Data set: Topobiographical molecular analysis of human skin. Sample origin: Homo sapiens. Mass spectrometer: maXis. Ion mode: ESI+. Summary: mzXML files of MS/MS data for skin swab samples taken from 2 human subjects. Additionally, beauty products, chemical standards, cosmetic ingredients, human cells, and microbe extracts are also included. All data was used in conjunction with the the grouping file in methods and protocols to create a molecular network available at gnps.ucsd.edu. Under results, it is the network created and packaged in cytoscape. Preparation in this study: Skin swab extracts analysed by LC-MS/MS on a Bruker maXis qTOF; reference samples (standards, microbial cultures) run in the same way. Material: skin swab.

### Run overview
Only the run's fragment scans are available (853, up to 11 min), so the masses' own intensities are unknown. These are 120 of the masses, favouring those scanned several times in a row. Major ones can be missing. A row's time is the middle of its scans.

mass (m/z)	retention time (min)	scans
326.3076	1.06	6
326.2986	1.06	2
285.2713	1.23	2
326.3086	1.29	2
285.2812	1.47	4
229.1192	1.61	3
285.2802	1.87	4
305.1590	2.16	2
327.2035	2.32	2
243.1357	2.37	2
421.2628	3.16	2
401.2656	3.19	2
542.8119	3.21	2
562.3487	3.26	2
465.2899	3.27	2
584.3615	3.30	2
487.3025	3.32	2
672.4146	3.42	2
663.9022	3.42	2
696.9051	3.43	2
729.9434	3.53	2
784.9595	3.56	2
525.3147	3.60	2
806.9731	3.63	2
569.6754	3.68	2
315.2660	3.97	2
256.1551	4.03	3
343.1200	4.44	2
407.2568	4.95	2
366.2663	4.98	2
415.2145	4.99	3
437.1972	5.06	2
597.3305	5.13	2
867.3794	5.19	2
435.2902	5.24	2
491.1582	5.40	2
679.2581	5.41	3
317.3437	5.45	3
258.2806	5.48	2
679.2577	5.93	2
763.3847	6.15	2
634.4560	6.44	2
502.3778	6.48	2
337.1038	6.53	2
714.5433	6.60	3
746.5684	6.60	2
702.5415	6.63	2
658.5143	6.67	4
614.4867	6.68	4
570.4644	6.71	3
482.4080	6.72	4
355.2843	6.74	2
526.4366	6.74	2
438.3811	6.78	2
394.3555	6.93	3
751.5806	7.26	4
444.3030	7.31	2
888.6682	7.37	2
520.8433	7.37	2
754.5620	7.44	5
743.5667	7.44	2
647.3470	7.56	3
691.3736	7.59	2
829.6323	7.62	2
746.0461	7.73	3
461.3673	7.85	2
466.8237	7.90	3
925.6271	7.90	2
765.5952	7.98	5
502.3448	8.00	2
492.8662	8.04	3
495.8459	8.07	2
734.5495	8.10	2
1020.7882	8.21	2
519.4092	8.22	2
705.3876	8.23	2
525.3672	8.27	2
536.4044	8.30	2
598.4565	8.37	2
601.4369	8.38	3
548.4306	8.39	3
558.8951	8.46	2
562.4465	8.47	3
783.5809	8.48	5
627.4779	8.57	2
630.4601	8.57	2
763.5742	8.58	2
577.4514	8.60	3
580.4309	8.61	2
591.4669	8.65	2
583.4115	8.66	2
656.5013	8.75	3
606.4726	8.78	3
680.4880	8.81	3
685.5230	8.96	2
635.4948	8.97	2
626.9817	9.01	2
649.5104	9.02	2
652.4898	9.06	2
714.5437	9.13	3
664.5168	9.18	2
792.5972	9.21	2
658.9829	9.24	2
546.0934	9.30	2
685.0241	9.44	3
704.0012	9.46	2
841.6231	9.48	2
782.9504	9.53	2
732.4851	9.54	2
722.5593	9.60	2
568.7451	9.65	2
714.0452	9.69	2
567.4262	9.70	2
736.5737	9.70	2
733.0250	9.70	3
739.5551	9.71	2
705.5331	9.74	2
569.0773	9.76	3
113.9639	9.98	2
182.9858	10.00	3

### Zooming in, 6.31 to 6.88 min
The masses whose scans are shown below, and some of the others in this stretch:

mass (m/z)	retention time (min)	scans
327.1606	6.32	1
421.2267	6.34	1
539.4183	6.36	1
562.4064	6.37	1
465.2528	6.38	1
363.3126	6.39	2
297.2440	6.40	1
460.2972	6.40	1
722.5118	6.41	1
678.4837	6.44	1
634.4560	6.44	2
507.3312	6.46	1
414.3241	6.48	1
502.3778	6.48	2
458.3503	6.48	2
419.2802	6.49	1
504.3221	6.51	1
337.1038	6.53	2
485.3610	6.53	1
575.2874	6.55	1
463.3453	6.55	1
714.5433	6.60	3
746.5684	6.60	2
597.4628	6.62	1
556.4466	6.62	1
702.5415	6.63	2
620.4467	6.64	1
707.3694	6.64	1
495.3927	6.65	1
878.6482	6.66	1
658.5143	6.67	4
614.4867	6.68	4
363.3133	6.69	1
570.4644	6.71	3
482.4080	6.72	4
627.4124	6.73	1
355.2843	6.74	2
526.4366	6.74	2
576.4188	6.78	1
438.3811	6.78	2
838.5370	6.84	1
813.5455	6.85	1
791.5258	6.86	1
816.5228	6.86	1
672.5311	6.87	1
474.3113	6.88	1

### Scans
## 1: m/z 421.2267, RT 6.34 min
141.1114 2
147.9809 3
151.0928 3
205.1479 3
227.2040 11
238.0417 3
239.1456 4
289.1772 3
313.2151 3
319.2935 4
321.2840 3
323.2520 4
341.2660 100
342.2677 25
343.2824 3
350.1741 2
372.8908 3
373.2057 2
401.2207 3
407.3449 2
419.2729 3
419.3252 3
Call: Ion C18H38NaO7S+, likely [M+Na]+ of C18H38O7S; structure open.
Possible structures for C18H38O7S [M+Na]+ (probability):
  2-[2-(2-dodecoxyethoxy)ethoxy]ethyl hydrogen sulfate, CCCCCCCCCCCCOCCOCCOCCOS(=O)(=O)O: 52%
  other: 48%
Peak assignments:
  341.2660: C18H38NaO4+ loss of SO3
  323.2520: C18H36NaO3+ loss of H2O4S
  239.1456: C10H23O6+

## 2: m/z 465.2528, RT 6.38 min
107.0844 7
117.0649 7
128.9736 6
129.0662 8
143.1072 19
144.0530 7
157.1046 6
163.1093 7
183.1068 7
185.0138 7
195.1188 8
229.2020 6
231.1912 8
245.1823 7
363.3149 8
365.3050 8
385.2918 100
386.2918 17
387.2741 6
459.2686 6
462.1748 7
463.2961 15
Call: [M+Na]+ of C20H42O8S; a weak lead is CCCCCCCCCCCCOCCOCCOCCOCCOS(=O)(=O)O or something close to it. A better scan would help confirm this.
Peak assignments:
  387.2741: C19H40NaO6+ loss of CH2O2S
  385.2918: C20H42NaO5+ loss of SO3
  157.1046: C9H17S+
  143.1072: C8H15O2+
  107.0844: C8H11+

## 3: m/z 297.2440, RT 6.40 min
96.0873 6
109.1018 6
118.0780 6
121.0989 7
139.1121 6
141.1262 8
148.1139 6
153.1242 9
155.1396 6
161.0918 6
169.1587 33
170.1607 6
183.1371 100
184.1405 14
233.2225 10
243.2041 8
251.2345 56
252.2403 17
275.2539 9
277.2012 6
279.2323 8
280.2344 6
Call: Ion C18H33O3+, likely [M+H]+ of C18H32O3; structure open.
Peak assignments:
  279.2323: C18H31O2+ loss of H2O
  251.2345: C17H31O+ loss of CH2O2
  233.2225: C17H29+ loss of CH2O2 + H2O
  183.1371: C11H19O2+
  169.1587: C11H21O+
  141.1262: C9H17O+
  139.1121: C9H15O+
  121.0989: C9H13+
  109.1018: C8H13+

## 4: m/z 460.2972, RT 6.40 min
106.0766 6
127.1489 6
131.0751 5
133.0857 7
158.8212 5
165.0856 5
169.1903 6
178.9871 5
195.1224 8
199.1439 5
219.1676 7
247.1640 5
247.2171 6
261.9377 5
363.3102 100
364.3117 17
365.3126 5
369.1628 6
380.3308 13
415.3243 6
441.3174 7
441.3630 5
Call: Appears at about the same time as scan 2, and together they fit one molecule, C20H42O8S, as [M+Na]+ there and [M+NH4]+ here. [M+NH4]+ of C20H42O8S; a weak lead is CCCCCCCCCCCCOCCOCCOCCOCCOS(=O)(=O)O or something close to it.
Peak assignments:
  363.3102: C20H43O5+ loss of H3NO3S
  195.1224: C8H19O5+
  133.0857: C6H13O3+
  127.1489: C9H19+

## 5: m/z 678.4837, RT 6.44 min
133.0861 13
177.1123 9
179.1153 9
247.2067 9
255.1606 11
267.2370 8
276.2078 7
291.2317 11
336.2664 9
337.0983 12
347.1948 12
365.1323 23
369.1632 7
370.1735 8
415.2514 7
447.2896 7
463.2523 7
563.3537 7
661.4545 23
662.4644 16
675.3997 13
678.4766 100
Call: Ion formula probably C35H68NO11+. A better scan would help confirm this.
Peak assignments:
  678.4766: C35H68NO11+ (precursor)
  661.4545: C35H65O11+ loss of NH3
  463.2523: C22H39O10+
  447.2896: C23H43O8+
  415.2514: C18H39O10+
  347.1948: C24H27O2+
  336.2664: C24H34N+
  291.2317: C19H31O2+
  247.2067: C17H27O+
  177.1123: C8H17O4+
  133.0861: C6H13O3+

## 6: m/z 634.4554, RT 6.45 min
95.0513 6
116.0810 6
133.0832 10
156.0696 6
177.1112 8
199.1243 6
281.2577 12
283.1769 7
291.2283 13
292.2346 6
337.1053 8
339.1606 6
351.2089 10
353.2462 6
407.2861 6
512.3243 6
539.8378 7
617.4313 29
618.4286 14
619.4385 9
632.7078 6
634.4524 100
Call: Ion formula probably C33H64NO10+. A better scan would help confirm this.

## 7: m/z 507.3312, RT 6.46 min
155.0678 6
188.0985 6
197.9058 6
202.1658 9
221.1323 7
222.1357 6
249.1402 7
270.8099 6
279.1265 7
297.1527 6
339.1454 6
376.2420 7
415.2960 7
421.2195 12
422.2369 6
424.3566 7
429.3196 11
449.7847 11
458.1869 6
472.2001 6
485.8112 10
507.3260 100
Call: Ion formula probably C27H48NaO7+. Another ion of the same compound would help confirm this.

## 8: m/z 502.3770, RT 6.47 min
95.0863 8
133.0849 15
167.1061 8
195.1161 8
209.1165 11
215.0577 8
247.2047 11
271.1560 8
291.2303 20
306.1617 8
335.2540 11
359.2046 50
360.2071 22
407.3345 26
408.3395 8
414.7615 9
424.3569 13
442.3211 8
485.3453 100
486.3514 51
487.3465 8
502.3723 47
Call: Ion C27H52NO7+, likely [M+NH4]+ of C27H48O7; structure open. A better scan would help confirm this.
Possible structures for C27H48O7 [M+NH4]+ (probability):
  CCCCCCC(C)(C)c1ccc(OCCOCCOCCOCCOCCOCCO)cc1: 11%
  CCCCCCCCCc1ccc(OCCOCCOCCOCCOCCOCCO)cc1: 3%
  other: 86%
Peak assignments:
  502.3723: C27H52NO7+ (precursor)
  485.3453: C27H49O7+ loss of NH3
  407.3345: C22H47O6+ loss of C5H5NO
  359.2046: C18H31O7+
  247.2047: C17H27O+
  209.1165: C12H17O3+
  195.1161: C15H15+
  167.1061: C10H15O2+
  95.0863: C7H11+

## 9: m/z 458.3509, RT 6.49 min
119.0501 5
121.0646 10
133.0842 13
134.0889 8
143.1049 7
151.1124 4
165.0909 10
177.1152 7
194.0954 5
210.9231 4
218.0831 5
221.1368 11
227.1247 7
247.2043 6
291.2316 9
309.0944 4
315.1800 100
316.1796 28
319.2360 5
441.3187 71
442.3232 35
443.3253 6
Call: [M+NH4]+ of C25H44O6; a weak lead is CCCCCCC(C)(C)c1ccc(OCCOCCOCCOCCOCCO)cc1 or something close to it. Likely class: Benzene and substituted derivatives.
Possible structures for C25H44O6 [M+NH4]+ (probability):
  CCCCCCC(C)(C)c1ccc(OCCOCCOCCOCCOCCO)cc1: 42%
  CCCCCCCCCc1ccc(OCCOCCOCCOCCOCCO)cc1: 6%
  CCCCCC(C)(CC)c1ccc(OCCOCCOCCOCCOCCO)cc1: 4%
  other: 48%
Peak assignments:
  441.3187: C25H45O6+ loss of NH3
  315.1800: C16H27O6+
  247.2043: C17H27O+
  227.1247: C12H19O4+
  194.0954: C14H12N+
  165.0909: C10H13O2+
  151.1124: C10H15O+
  143.1049: C8H15O2+
  121.0646: C8H9O+
  119.0501: C8H7O+

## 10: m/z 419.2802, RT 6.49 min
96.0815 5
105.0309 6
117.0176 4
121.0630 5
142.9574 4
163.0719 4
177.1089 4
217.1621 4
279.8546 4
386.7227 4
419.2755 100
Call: Ion formula probably C23H40NaO5+. Another ion of the same compound would help confirm this.

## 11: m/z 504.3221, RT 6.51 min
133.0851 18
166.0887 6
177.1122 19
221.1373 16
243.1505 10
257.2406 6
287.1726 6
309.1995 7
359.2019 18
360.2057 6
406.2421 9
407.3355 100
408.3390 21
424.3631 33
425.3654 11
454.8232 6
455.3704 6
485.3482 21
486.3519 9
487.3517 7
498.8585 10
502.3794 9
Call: [M+NH4]+ of C22H46O9S; a weak lead is C12-alkyl-5-ethoxy-sulfate, CCCCCCCCCCCCOCCOCCOCCOCCOCCOS(=O)(=O)O or something close to it. A better scan would help confirm this.
Peak assignments:
  407.3355: C22H47O6+ loss of H3NO3S
  221.1373: C10H21O5+
  177.1122: C8H17O4+
  166.0887: C6H16NO2S+
  133.0851: C6H13O3+

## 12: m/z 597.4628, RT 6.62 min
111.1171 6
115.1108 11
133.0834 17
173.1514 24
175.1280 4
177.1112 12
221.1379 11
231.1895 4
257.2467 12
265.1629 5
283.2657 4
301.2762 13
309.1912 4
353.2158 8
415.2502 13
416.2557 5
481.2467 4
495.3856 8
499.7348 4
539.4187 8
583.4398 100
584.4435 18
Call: Ion formula probably C31H65O10+. A better scan would help confirm this.
Peak assignments:
  583.4398: C30H63O10+ loss of CH2
  539.4187: C28H59O9+ loss of C3H6O
  495.3856: C26H55O8+
  415.2502: C18H39O10+
  353.2158: C16H33O8+
  309.1912: C14H29O7+
  265.1629: C12H25O6+
  257.2467: C16H33O2+
  221.1379: C10H21O5+
  177.1112: C8H17O4+
  173.1514: C10H21O2+
  133.0834: C6H13O3+
  115.1108: C7H15O+
  111.1171: C8H15+

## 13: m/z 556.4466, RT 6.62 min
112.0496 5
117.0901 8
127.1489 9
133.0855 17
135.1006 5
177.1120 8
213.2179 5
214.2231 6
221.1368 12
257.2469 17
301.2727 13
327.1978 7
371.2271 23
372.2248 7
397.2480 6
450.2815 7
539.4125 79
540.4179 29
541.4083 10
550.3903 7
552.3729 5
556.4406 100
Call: Ion C28H62NO9+, likely [M+NH4]+ of C28H58O9; structure open. A better scan would help confirm this.
Possible structures for C28H58O9 [M+NH4]+ (probability):
  Octaethylene glycol monododecyl ether, CCCCCCCCCCCCOCCOCCOCCOCCOCCOCCOCCOCCO: 33%
  other: 67%
Peak assignments:
  556.4406: C28H62NO9+ (precursor)
  539.4125: C28H59O9+ loss of NH3
  372.2248: C15H34NO9+
  371.2271: C16H35O9+
  327.1978: C14H31O8+
  301.2727: C18H37O3+
  257.2469: C16H33O2+
  221.1368: C10H21O5+
  213.2179: C14H29O+
  177.1120: C8H17O4+
  135.1006: C6H15O3+
  133.0855: C6H13O3+
  127.1489: C9H19+
  117.0901: C6H13O2+

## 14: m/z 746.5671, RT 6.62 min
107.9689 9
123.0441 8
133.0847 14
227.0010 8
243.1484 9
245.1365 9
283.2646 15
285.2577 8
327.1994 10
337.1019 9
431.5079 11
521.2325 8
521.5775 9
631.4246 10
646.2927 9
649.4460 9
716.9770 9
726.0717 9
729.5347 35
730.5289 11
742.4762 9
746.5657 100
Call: Ion formula probably C37H80NO13+. A better scan would help confirm this.

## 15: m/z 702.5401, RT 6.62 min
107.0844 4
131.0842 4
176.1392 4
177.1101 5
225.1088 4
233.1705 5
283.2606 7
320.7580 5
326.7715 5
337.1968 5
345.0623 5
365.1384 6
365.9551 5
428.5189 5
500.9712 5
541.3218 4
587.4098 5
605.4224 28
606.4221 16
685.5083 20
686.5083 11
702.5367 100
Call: Ion formula probably C35H76NO12+. A better scan would help confirm this.

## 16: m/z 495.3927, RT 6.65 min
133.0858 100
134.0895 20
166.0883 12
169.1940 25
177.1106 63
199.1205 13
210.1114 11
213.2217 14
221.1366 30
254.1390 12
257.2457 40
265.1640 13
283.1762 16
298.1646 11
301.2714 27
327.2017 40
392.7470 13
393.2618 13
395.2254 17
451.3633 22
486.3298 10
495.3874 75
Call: Ion formula probably C26H55O8+. A better scan would help confirm this.
Possible structures for C26H54O8 [M+H]+ (probability):
  Dodecylheptaglycol, CCCCCCCCCCCCOCCOCCOCCOCCOCCOCCOCCO: 27%
  CCCCCCCCCCCCC(O)COCCOCCOCCOCCOCCOCCO: 3%
  CCCCCCCC(CCCC)OCCOCCOCCOCCOCCOCCOCCO: 3%
  other: 67%
Peak assignments:
  495.3874: C26H55O8+ (precursor)
  451.3633: C24H51O7+ loss of C2H4O
  327.2017: C14H31O8+
  301.2714: C18H37O3+
  283.1762: C12H27O7+
  265.1640: C12H25O6+
  257.2457: C16H33O2+
  221.1366: C10H21O5+
  213.2217: C14H29O+
  177.1106: C8H17O4+
  169.1940: C12H25+
  133.0858: C6H13O3+

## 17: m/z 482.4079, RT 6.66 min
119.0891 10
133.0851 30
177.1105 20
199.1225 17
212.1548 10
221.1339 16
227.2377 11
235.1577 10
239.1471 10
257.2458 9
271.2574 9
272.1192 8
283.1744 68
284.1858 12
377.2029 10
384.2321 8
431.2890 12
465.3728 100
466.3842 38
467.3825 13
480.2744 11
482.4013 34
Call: Ion C25H56NO7+, likely [M+NH4]+ of C25H52O7; structure open. A better scan would help confirm this.
Possible structures for C25H52O7 [M+NH4]+ (probability):
  CCCCCCCCCCCCCOCCOCCOCCOCCOCCOCCO: 27%
  CC(C)CCCCCCCCCCOCCOCCOCCOCCOCCOCCO: 12%
  other: 61%
Peak assignments:
  482.4013: C25H56NO7+ (precursor)
  465.3728: C25H53O7+ loss of NH3
  283.1744: C12H27O7+
  257.2458: C16H33O2+
  239.1471: C10H23O6+
  227.2377: C15H31O+

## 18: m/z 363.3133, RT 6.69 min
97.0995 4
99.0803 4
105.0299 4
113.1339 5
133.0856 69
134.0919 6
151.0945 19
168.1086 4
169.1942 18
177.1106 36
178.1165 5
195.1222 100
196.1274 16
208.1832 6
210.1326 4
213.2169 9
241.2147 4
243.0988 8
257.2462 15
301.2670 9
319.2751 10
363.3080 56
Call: [M+H]+ of C20H42O5; a weak lead is 3,6,9,12-Tetraoxatetracosan-1-ol, CCCCCCCCCCCCOCCOCCOCCOCCO or something close to it. Likely class: Organooxygen compounds.
Peak assignments:
  363.3080: C20H43O5+ (precursor)
  257.2462: C16H33O2+
  195.1222: C8H19O5+
  169.1942: C12H25+
  151.0945: C6H15O4+
  99.0803: C6H11O+
  97.0995: C7H13+

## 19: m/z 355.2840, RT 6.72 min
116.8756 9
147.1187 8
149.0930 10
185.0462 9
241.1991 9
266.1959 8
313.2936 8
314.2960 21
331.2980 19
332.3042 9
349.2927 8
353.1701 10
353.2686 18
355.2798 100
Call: Composition C21H39O4+; not identified further. A better scan would help confirm this.

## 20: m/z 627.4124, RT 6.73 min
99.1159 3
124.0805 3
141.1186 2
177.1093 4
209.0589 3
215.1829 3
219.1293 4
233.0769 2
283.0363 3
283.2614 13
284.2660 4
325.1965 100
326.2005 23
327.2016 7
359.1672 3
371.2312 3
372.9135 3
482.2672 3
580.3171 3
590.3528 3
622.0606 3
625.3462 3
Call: Ion C32H60NaO10+, likely [2M+Na]+ of C16H30O5; structure open. Another ion of the same compound would help confirm this.
Peak assignments:
  283.2614: C18H35O2+
  177.1093: C8H17O4+

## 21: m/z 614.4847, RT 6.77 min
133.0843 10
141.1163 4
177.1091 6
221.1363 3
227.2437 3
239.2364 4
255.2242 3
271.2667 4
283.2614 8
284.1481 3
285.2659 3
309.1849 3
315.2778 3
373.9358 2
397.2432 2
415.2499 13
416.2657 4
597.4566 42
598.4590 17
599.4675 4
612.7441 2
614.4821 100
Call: Ion C31H68NO10+, likely [M+NH4]+ of C31H64O10; structure open. A better scan would help confirm this.
Possible structures for C31H64O10 [M+NH4]+ (probability):
  CCCCCCCCCCCCCOCCOCCOCCOCCOCCOCCOCCOCCOCCO: 29%
  CC(C)CCCCCCCCCCOCCOCCOCCOCCOCCOCCOCCOCCOCCO: 6%
  CCCCCCCCCCC(C)COCCOCCOCCOCCOCCOCCOCCOCCOCCO: 5%
  other: 60%
Peak assignments:
  614.4821: C31H68NO10+ (precursor)
  597.4566: C31H65O10+ loss of NH3
  415.2499: C18H39O10+
  284.1481: C14H22NO5+
  283.2614: C18H35O2+
  239.2364: C16H31O+
  221.1363: C10H21O5+
  177.1091: C8H17O4+
  133.0843: C6H13O3+

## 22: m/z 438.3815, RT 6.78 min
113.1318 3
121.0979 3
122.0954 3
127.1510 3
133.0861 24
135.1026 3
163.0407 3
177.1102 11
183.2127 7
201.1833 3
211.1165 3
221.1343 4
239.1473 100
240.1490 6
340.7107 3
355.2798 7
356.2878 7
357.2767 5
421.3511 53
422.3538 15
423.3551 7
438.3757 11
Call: Ion formula probably C23H52NO6+. A better scan would help confirm this.
Possible structures for C23H48O6 [M+NH4]+ (probability):
  2-[2-[2-[2-(2-tridecoxyethoxy)ethoxy]ethoxy]ethoxy]ethanol, CCCCCCCCCCCCCOCCOCCOCCOCCOCCO: 9%
  CC(C)CCCCCCCCCCOCCOCCOCCOCCOCCO: 3%
  other: 88%
Peak assignments:
  438.3757: C23H52NO6+ (precursor)
  421.3511: C23H49O6+ loss of NH3
  239.1473: C10H23O6+

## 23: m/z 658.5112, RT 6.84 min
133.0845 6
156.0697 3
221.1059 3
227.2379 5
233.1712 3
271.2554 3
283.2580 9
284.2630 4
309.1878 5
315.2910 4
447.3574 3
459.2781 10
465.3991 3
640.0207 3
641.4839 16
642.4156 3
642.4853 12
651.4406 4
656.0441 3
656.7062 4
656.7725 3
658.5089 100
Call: Composition C33H72NO11+; not identified further. A better scan would help confirm this.

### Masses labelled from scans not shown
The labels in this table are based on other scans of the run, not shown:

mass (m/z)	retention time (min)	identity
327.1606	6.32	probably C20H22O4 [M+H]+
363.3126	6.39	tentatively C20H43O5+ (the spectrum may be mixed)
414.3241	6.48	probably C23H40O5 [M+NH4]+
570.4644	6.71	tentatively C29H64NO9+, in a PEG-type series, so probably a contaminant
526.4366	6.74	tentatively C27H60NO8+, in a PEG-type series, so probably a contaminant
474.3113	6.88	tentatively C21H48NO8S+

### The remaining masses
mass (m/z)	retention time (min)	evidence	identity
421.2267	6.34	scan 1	probably C18H38O7S [M+Na]+
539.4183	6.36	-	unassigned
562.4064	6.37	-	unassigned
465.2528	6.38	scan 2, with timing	probably [M+Na]+ of the molecule that gives 460.2972 (tentatively CCCCCCCCCCCCOCCOCCOCCOCCOS(=O)(=O)O or an isomer), usually a lab contaminant
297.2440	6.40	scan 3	probably C18H32O3 [M+H]+
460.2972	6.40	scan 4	tentatively CCCCCCCCCCCCOCCOCCOCCOCCOS(=O)(=O)O or an isomer, C20H42O8S [M+NH4]+, usually a lab contaminant
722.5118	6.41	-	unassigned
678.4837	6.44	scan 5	tentatively C35H68NO11+
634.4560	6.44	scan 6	tentatively C33H64NO10+
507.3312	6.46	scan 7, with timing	probably [M+Na]+ of the molecule that gives 502.3778 (C27H48O7)
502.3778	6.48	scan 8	probably C27H48O7 [M+NH4]+
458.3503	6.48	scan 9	tentatively CCCCCCC(C)(C)c1ccc(OCCOCCOCCOCCOCCO)cc1 or an isomer, C25H44O6 [M+NH4]+, usually a lab contaminant
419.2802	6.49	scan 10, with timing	probably [M+Na]+ of the molecule that gives 414.3241 (C23H40O5)
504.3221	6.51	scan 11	tentatively C12-alkyl-5-ethoxy-sulfate or an isomer, C22H46O9S [M+NH4]+, usually a lab contaminant
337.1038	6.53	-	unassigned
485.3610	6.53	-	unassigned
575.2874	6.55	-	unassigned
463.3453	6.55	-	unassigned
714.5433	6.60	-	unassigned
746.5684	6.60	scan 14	tentatively C37H80NO13+, in a PEG-type series, so probably a contaminant
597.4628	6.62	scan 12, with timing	probably [M+H]+ of the molecule that gives 614.4867 (C31H64O10), in a PEG-type series, so probably a contaminant
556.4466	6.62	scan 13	probably C28H58O9 [M+NH4]+
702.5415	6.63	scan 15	tentatively C35H76NO12+, in a PEG-type series, so probably a contaminant
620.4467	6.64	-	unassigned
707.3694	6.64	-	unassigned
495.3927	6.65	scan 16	tentatively C26H55O8+
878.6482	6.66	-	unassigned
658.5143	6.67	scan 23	probably C33H72NO11+, in a PEG-type series, so probably a contaminant
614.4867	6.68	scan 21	probably C31H64O10 [M+NH4]+, in a PEG-type series, so probably a contaminant
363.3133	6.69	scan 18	tentatively 3,6,9,12-Tetraoxatetracosan-1-ol or an isomer, C20H42O5 [M+H]+, usually a lab contaminant
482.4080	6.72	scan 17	probably C25H52O7 [M+NH4]+, in a PEG-type series, so probably a contaminant
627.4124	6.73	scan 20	probably C16H30O5 [2M+Na]+
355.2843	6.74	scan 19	probably C21H39O4+
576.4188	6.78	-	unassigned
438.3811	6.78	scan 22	tentatively C23H52NO6+, in a PEG-type series, so probably a contaminant
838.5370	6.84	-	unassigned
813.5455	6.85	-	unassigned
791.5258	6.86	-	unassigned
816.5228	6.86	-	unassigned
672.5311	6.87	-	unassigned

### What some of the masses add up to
- At 6.40 min, 2 masses probably come from one molecule, tentatively CCCCCCCCCCCCOCCOCCOCCOCCOS(=O)(=O)O or an isomer (C20H42O8S), usually a lab contaminant: 460.2972 [M+NH4]+ and 465.2528 [M+Na]+.
- At 6.48 min, 2 masses probably come from one molecule, C23H40O5: 414.3241 [M+NH4]+ and 419.2802 [M+Na]+.
- At 6.48 min, 2 masses probably come from one molecule, C27H48O7: 502.3778 [M+NH4]+ and 507.3312 [M+Na]+.
- At 6.68 min, 2 masses probably come from one molecule, C31H64O10, in a PEG-type series, so probably a contaminant: 614.4867 [M+NH4]+ and 597.4628 [M+H]+.